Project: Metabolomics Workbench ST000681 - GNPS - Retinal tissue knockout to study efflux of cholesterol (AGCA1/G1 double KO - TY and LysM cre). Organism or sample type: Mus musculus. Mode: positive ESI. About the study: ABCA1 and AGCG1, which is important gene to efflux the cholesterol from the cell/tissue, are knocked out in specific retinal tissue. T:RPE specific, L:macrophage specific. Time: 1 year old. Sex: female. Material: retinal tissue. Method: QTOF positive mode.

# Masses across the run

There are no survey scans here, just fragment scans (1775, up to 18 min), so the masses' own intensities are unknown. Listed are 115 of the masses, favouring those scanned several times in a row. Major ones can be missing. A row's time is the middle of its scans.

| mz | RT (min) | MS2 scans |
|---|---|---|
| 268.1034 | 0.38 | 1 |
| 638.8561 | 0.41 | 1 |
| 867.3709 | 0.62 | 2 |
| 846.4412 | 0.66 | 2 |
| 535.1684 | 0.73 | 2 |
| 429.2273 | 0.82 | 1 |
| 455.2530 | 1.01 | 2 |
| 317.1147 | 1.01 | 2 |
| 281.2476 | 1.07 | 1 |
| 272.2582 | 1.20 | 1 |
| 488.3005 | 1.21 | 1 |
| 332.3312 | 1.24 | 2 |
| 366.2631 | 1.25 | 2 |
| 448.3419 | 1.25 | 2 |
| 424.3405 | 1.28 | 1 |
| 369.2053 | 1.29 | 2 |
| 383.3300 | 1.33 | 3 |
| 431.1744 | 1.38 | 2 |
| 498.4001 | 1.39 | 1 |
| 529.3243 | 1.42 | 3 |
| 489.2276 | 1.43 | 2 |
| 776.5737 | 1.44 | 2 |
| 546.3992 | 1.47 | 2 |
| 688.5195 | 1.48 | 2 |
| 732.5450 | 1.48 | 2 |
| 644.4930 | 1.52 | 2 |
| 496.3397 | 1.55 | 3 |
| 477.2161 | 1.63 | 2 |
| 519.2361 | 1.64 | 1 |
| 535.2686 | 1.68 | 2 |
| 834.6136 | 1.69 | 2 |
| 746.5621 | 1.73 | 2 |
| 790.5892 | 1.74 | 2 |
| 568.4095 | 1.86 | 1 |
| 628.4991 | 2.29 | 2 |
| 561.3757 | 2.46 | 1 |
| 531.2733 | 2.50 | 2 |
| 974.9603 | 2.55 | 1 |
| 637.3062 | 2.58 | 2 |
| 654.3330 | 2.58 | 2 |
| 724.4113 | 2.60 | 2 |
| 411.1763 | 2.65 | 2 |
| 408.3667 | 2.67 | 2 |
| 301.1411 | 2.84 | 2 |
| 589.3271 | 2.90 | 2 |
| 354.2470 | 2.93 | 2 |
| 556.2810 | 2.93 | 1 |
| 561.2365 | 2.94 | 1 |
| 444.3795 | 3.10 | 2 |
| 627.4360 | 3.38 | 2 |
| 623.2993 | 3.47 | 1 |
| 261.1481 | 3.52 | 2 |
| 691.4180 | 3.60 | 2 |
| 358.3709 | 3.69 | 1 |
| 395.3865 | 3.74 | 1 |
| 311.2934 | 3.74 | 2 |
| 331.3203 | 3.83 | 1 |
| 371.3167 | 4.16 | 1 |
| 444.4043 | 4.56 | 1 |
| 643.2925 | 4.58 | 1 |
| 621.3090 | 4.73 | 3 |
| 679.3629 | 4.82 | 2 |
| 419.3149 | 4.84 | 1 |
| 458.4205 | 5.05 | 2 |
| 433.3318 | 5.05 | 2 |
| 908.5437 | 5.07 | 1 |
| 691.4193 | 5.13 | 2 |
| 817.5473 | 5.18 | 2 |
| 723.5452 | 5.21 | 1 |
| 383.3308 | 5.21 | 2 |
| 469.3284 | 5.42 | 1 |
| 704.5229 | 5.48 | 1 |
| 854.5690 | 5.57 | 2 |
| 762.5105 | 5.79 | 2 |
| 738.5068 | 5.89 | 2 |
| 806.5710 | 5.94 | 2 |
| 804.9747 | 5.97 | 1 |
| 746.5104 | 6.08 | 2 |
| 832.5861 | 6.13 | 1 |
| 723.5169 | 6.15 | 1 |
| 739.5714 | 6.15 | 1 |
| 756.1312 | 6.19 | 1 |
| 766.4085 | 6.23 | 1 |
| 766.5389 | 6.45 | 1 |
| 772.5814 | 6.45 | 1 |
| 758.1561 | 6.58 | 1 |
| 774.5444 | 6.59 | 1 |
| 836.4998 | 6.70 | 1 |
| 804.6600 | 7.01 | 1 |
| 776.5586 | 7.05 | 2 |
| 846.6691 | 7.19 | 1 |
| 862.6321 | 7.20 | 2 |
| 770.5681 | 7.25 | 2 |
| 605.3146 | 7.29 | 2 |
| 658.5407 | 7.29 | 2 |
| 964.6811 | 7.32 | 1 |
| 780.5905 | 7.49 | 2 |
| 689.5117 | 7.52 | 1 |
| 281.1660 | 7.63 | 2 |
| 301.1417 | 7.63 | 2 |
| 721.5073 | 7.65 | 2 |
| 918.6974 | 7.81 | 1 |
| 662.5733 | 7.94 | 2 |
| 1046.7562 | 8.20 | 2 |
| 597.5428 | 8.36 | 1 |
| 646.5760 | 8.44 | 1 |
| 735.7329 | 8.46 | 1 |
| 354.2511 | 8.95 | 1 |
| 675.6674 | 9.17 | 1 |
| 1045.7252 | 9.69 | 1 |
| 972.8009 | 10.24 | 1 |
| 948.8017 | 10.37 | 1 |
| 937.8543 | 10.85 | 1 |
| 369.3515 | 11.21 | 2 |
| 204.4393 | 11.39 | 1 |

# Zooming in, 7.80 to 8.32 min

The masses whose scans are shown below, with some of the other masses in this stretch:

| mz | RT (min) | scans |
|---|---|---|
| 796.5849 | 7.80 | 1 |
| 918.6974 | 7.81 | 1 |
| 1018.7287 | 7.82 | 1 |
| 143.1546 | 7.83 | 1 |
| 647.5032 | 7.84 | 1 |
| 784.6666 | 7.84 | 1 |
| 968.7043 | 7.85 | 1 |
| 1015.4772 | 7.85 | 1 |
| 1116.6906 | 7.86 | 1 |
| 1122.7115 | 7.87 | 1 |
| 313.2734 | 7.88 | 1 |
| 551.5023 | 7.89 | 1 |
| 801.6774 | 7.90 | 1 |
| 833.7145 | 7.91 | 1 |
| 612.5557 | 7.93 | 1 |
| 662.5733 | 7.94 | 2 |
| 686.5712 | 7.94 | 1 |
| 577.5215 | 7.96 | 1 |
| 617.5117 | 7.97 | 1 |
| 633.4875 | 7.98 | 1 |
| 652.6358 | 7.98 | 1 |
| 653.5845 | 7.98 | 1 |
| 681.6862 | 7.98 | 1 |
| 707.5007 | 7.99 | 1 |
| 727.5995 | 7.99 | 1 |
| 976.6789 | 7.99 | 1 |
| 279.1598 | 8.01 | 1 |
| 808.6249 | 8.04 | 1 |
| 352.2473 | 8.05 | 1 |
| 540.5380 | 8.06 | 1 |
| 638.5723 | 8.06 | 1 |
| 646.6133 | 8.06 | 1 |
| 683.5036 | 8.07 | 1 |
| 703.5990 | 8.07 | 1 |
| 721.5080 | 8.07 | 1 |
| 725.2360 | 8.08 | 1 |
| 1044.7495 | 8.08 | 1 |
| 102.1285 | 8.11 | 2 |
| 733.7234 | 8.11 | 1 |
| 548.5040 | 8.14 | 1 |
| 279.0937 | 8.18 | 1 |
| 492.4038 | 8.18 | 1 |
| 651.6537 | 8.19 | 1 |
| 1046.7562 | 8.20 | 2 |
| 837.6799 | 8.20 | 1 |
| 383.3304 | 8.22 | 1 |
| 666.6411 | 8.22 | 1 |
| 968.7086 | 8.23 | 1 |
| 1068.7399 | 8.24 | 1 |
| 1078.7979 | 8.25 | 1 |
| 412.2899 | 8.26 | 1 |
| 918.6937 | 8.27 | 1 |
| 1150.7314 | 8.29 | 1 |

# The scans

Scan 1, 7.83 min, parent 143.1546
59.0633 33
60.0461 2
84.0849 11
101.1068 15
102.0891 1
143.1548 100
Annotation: C8H19N2+; most likely C8H18N2 as [M+H]+. No structure assigned.

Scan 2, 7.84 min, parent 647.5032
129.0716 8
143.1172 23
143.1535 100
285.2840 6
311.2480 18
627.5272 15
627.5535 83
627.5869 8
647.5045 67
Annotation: Ion formula probably C41H68NaO4+. This ion alone may not settle the call. Some main peaks are unassigned, so the spectrum may be mixed.

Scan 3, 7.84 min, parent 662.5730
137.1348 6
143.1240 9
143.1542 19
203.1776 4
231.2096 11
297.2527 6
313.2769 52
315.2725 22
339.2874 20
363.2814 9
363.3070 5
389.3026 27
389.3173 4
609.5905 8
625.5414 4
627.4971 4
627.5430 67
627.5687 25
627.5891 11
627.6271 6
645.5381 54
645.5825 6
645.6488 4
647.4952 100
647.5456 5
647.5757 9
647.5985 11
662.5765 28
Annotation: Ion formula probably C41H76NO5+. A better scan would help confirm this.

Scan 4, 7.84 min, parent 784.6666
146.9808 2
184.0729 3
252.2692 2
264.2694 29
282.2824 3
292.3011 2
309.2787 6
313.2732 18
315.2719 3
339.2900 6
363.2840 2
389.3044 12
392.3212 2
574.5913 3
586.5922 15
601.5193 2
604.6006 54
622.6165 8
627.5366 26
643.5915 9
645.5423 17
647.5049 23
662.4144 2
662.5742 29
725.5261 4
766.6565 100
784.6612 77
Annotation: Losses from the precursor: H2O to 766.6565, C6H12O6 to 604.6006. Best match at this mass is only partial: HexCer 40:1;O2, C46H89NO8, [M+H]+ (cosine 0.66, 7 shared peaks).

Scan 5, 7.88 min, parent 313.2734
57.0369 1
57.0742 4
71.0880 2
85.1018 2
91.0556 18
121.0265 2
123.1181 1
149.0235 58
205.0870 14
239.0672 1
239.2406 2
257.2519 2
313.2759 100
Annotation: Ion formula probably C19H37O3+. May be an in-source fragment.

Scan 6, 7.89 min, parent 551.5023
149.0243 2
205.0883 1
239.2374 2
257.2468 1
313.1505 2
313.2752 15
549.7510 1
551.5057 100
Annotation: Ion formula probably C35H67O4+.
Fragment ions: 239.2374 C16H31O+; 313.2752 C19H37O3+; 551.5057 precursor

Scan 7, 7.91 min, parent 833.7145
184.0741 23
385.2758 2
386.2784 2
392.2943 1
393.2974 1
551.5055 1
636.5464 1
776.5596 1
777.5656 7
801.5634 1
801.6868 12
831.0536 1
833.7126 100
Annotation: Ion formula probably C47H98N2O7P+. A better scan would help confirm this. Confidence 0.72.
Fragment ions: 184.0741 C5H15NO4P+; 801.6868 C46H94N2O6P+; 833.7126 precursor

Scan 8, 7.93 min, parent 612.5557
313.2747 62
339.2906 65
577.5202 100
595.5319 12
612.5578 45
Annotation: Lipid: DG 16:0_18:1 (C37H70O5, [M+NH4]+). Double-bond positions are not determined.
Fragment ions: 313.2747 C19H37O3+; 339.2906 C21H39O3+; 577.5202 C37H69O4+; 595.5319 C37H71O5+; 612.5578 precursor

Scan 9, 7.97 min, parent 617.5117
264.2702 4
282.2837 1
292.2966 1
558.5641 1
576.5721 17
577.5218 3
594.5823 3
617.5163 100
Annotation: Comes out with scan 8, and the two masses fit one molecule, C37H70O5, as [M+NH4]+ there and [M+Na]+ here. The ion is then C37H70NaO5+.

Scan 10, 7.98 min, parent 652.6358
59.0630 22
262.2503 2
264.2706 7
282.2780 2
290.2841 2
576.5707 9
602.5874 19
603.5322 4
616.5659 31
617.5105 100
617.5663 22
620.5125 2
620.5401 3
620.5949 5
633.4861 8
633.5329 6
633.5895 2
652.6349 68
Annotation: Likely inorganic or metal-containing ion. Confidence 0.80.

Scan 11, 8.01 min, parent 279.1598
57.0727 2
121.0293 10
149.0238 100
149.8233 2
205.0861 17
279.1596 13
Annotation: C16H23O4+; most likely C16H22O4 as [M+H]+. No structure assigned. Confidence 0.97. Likely class: Benzene and substituted derivatives.
Candidates for C16H22O4 [M+H]+, with the chance of each: Octyl hydrogen phthalate, CCCCCCCCOC(=O)c1ccccc1C(=O)O 0.45; Dibutyl phthalate, CCCCOC(=O)c1ccccc1C(=O)OCCCC 0.10; Diisobutyl phthalate, CC(C)COC(=O)c1ccccc1C(=O)OCC(C)C 0.04; Butyl isobutyl phthalate, CCCCOC(=O)c1ccccc1C(=O)OCC(C)C 0.03; something else 0.38
Fragment ions: 121.0293 C7H5O2+; 149.0238 C8H5O3+; 205.0861 C12H13O3+; 279.1596 precursor

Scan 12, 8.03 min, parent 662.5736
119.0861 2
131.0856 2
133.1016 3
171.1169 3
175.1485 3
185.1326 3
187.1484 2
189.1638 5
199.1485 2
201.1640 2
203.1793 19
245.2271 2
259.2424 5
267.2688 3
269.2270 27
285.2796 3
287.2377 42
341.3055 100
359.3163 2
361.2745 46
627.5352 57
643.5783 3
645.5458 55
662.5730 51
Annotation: diacylglycerol; DG 18:0_20:4; C41H72O5; [M+NH4]+.
Fragment ions: 189.1638 C14H21+; 203.1793 C15H23+; 259.2424 C19H31+; 269.2270 C20H29+; 287.2377 C20H31O+; 341.3055 C21H41O3+; 361.2745 C23H37O3+; 627.5352 C41H71O4+; 645.5458 C41H73O5+; 662.5730 precursor

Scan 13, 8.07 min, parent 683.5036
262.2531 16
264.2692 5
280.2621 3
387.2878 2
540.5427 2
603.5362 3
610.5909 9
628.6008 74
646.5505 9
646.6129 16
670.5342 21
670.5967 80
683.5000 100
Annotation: Ion formula probably C41H72KO5+. This ion alone may not settle the call. Some main peaks are unassigned, so the spectrum may be mixed.

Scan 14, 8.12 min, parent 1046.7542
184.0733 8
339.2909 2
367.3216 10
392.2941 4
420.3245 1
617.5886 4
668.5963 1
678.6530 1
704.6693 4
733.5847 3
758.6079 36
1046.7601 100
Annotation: Ion formula probably C64H105NO8P+. A better scan would help confirm this. Confidence 0.73.
Fragment ions: 184.0733 C5H15NO4P+; 339.2909 C21H39O3+; 367.3216 C23H43O3+; 617.5886 C41H77O3+; 1046.7601 precursor

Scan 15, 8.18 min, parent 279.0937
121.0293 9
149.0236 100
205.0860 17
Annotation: Ion formula C18H16OP+; adduct and structure open. A better scan would help confirm this. Some main peaks are unassigned, so the spectrum may be mixed.

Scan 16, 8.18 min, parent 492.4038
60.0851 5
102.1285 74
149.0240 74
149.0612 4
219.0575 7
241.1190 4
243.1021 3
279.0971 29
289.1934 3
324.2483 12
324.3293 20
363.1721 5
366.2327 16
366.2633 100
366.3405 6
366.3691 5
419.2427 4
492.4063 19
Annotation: Ion formula probably C30H54NO4+. Confidence 0.53.
Fragment ions: 149.0240 C8H5O3+; 149.0612 C9H9O2+; 324.3293 C21H42NO+; 366.2633 C21H36NO4+; 492.4063 precursor

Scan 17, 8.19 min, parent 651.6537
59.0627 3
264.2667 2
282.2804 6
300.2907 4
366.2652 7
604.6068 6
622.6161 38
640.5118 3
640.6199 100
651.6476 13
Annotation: Likely inorganic or metal-containing ion. Confidence 0.80.

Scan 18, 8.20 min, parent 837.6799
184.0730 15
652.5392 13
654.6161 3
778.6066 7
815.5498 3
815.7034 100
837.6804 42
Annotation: Ion formula probably C47H95N2NaO6P+. Some main peaks are unassigned, so the spectrum may be mixed.

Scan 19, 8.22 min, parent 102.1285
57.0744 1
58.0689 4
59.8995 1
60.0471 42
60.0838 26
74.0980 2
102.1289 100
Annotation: Ion formula probably C6H16N+.

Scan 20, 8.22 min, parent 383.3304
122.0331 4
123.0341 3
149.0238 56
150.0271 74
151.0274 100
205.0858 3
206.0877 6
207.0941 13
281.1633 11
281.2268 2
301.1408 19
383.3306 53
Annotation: Ion formula probably C27H43O+. May be an in-source fragment. Some main peaks are unassigned, so the spectrum may be mixed.

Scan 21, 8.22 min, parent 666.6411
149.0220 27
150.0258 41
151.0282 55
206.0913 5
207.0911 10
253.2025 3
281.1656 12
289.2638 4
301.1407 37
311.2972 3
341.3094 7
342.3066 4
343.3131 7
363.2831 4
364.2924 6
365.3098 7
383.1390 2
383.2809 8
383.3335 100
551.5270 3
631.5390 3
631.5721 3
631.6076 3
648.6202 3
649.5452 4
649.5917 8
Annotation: Likely inorganic or metal-containing ion. A better scan would help confirm this. Confidence 0.65.

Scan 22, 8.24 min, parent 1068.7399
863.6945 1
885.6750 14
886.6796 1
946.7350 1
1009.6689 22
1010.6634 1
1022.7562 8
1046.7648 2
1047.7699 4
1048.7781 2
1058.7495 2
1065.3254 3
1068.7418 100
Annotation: C64H104NNaO8P+; most likely C64H104NO8P as [M+Na]+. No structure assigned. Confidence 0.74.
Fragment ions: 1009.6689 C61H95NaO8P+; 1010.6634 C60H94NNaO8P+; 1068.7418 precursor

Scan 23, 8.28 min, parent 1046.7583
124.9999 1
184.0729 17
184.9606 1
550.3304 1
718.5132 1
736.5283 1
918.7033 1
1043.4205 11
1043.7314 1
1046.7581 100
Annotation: Appears at about the same time as scan 22, and the two masses fit one molecule, C64H104NO8P, as [M+Na]+ there and [M+H]+ here. That would make the ion C64H105NO8P+.
Fragment ions: 124.9999 C2H6O4P+; 184.0729 C5H15NO4P+; 1046.7581 precursor

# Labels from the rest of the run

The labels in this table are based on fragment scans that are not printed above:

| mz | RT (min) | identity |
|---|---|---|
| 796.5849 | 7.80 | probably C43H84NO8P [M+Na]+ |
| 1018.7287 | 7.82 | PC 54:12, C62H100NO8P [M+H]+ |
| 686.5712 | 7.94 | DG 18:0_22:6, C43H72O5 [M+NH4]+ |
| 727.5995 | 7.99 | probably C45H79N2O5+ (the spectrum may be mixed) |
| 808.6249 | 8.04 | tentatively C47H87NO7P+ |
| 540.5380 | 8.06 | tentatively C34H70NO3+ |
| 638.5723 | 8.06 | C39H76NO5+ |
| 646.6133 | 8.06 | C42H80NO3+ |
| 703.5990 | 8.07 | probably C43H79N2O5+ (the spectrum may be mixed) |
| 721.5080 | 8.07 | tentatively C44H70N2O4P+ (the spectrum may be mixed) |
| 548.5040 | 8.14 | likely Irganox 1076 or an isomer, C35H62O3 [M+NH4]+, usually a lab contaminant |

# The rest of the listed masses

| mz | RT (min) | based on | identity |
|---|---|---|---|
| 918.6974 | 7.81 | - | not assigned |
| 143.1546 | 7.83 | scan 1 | probably C8H18N2 [M+H]+ |
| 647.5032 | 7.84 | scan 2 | tentatively C41H68NaO4+ (the spectrum may be mixed) |
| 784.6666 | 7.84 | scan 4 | not assigned |
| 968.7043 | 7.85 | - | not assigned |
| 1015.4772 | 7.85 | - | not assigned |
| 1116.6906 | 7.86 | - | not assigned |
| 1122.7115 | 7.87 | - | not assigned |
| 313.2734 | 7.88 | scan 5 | tentatively C19H37O3+ |
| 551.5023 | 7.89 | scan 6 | tentatively C35H67O4+ |
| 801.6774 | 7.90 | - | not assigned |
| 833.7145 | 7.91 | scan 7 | tentatively C47H98N2O7P+ |
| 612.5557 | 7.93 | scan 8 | DG 16:0_18:1, C37H70O5 [M+NH4]+ |
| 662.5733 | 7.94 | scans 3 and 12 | DG 18:0_20:4, C41H72O5 [M+NH4]+ |
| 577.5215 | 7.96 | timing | probably [M+H-H2O]+ of the molecule that gives 612.5557 (DG 16:0_18:1) |
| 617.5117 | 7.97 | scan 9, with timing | probably [M+Na]+ of the molecule that gives 612.5557 (DG 16:0_18:1) |
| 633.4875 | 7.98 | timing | probably [M+K]+ of the molecule that gives 612.5557 (DG 16:0_18:1) |
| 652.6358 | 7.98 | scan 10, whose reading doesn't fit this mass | not assigned |
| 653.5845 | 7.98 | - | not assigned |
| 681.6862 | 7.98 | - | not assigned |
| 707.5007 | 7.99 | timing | probably [M+K]+ of the molecule that gives 686.5712 (DG 18:0_22:6) |
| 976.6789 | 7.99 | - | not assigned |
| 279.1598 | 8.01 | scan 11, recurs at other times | probably C16H22O4 [M+H]+ (perhaps background, or a peak's tail) |
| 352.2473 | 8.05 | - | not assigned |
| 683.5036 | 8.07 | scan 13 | tentatively C41H72KO5+ (the spectrum may be mixed) |
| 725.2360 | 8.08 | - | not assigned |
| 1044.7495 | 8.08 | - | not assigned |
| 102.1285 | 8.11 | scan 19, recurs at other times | tentatively C6H16N+ (perhaps background, or a peak's tail) |
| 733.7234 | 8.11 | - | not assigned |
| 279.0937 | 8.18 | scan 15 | probably C18H16OP+ (the spectrum may be mixed) |
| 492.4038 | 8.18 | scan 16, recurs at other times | tentatively C30H54NO4+ (perhaps background, or a peak's tail) |
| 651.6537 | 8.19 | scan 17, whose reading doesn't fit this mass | not assigned |
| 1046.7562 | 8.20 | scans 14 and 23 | probably C64H104NO8P [M+H]+ |
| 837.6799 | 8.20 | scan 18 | tentatively C47H95N2NaO6P+ (the spectrum may be mixed) |
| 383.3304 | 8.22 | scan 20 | tentatively C27H43O+ (the spectrum may be mixed) |
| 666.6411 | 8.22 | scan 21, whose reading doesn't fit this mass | not assigned |
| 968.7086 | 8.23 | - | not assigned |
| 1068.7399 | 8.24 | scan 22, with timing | probably [M+Na]+ of the molecule that gives 1046.7562 (C64H104NO8P) |
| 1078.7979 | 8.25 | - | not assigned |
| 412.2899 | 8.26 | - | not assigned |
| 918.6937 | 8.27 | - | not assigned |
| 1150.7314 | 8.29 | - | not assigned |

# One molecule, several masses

- At 7.93 min, 4 masses probably come from one molecule, DG 16:0_18:1 (C37H70O5): 612.5557 [M+NH4]+, 617.5117 [M+Na]+, 633.4875 [M+K]+ and 577.5215 [M+H-H2O]+.
- At 7.94 min, 2 masses probably come from one molecule, DG 18:0_22:6 (C43H72O5): 686.5712 [M+NH4]+ and 707.5007 [M+K]+.
- At 8.20 min, 2 masses probably come from one molecule, C64H104NO8P: 1046.7562 [M+H]+ and 1068.7399 [M+Na]+.